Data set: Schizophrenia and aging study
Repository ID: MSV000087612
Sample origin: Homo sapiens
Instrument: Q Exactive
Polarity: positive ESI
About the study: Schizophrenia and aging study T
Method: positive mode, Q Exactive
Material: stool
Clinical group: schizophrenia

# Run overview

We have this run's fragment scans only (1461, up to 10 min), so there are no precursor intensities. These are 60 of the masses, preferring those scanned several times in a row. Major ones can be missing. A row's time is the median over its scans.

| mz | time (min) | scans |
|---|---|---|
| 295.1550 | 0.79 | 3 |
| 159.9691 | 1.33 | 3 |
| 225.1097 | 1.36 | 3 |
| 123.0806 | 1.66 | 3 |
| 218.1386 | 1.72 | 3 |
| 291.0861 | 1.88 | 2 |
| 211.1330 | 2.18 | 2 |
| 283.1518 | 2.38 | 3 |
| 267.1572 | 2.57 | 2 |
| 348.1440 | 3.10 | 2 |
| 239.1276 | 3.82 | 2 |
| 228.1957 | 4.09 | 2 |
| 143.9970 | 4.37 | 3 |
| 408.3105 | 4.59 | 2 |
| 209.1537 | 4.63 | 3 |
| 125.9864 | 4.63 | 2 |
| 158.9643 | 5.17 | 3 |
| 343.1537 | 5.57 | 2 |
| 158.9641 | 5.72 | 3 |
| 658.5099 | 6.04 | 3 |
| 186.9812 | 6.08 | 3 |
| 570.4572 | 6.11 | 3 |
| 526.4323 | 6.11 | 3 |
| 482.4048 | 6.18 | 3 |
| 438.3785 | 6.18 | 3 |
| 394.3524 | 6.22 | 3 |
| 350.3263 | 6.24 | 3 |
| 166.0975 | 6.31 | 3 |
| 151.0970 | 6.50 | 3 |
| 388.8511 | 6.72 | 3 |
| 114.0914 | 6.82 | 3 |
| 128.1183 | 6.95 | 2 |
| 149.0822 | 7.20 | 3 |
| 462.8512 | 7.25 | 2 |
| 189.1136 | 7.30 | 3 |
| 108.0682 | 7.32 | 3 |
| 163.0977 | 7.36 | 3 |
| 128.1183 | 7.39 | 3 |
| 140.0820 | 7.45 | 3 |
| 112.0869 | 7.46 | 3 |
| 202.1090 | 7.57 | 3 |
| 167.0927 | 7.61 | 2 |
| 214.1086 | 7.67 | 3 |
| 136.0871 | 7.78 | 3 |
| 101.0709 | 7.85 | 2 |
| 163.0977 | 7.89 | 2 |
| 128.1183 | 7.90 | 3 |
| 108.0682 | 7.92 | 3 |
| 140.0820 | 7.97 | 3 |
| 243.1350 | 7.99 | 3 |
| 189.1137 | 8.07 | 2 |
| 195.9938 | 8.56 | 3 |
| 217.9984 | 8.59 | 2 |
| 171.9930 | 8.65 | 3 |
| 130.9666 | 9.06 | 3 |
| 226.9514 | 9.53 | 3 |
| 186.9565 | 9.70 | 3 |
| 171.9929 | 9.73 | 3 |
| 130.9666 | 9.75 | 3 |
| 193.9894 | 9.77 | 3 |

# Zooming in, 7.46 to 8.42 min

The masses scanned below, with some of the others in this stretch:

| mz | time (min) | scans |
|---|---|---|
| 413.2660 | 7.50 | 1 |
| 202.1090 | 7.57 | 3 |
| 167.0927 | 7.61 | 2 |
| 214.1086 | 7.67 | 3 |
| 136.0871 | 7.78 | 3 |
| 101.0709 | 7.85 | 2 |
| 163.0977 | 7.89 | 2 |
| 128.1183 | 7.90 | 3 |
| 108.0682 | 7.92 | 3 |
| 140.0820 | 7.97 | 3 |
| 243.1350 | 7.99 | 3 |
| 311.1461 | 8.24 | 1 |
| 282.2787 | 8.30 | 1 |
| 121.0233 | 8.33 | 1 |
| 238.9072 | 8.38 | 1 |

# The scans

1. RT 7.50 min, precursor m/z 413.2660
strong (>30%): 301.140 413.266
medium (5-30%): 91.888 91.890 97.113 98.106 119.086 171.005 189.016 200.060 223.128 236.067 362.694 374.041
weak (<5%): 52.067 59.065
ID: Tentatively Diisooctyl phthalate, CC(C)CCCCCOC(=O)c1ccccc1C(=O)OCCCCCC(C)C or a related isomer (C24H38O4, [M+Na]+). Class: Benzene and substituted derivatives.
Peak formulas, by exact mass:
  m/z 119.086 C9H11+
  m/z 189.016 C8H6NaO4+
  m/z 301.140 C16H22NaO4+
  m/z 413.266 precursor

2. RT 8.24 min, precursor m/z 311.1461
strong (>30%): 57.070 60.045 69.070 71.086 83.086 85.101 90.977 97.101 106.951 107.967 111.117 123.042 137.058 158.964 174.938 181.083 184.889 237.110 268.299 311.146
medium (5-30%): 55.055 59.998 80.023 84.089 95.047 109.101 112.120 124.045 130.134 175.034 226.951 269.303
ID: Best ion formula, uncertain: C14H24NaO6+. The call may need more than this one scan.
Peak formulas, by exact mass:
  m/z 55.055 C4H7+
  m/z 57.070 C4H9+
  m/z 69.070 C5H9+
  m/z 71.086 C5H11+
  m/z 83.086 C6H11+
  m/z 85.101 C6H13+
  m/z 95.047 C4H8NaO+
  m/z 97.101 C7H13+
  m/z 109.101 C8H13+
  m/z 111.117 C8H15+
  m/z 123.042 C5H8NaO2+
  m/z 137.058 C6H10NaO2+
  m/z 181.083 C8H14NaO3+
  m/z 237.110 C11H18NaO4+
  m/z 311.146 precursor

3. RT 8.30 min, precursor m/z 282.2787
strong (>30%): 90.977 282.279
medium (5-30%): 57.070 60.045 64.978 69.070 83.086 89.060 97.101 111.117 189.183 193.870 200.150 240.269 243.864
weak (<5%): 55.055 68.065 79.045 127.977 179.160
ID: Composition C18H36NO+; not identified further. A better scan would help confirm this.
Peak formulas, by exact mass:
  m/z 55.055 C4H7+
  m/z 57.070 C4H9+
  m/z 60.045 C2H6NO+
  m/z 69.070 C5H9+
  m/z 83.086 C6H11+
  m/z 97.101 C7H13+
  m/z 111.117 C8H15+
  m/z 240.269 C16H34N+
  m/z 282.279 precursor
Possible structures (probability):
  CCCCCCC=CCCCCCCCCNC(C)=O as [M+H]+ (in silico) (12%)
  N-[(2S,3R)-3-hydroxyhexadecan-2-yl]acetamide, CCCCCCCCCCCCCC(O)C(C)NC(C)=O as [M+H-H2O]+ (7%)
  something else (81%)

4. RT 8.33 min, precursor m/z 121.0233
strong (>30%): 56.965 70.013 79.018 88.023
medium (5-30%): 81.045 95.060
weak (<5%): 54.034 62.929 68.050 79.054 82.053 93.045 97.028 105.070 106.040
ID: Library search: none. Formula: undetermined.

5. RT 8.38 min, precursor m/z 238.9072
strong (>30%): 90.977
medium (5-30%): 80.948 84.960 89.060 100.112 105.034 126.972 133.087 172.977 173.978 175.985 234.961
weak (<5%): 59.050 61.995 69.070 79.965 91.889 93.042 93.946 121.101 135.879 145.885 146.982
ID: Likely inorganic or metal-containing ion.

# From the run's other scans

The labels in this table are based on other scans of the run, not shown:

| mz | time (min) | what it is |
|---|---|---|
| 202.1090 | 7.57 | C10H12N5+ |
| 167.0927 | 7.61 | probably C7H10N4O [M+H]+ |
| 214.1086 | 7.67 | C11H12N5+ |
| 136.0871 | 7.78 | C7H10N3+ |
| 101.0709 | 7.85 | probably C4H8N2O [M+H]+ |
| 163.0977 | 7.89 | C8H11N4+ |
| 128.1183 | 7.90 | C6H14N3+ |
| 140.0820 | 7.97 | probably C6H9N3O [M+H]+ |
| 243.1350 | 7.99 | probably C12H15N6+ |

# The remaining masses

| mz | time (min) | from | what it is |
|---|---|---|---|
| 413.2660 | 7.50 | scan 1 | tentatively Diisooctyl phthalate or an isomer, C24H38O4 [M+Na]+, usually a lab contaminant |
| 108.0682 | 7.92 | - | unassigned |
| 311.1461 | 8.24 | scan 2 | tentatively C14H24NaO6+ |
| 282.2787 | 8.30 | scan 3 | probably C18H36NO+ |
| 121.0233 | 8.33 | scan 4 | unassigned |
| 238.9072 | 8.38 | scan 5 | probably an inorganic or metal-containing ion |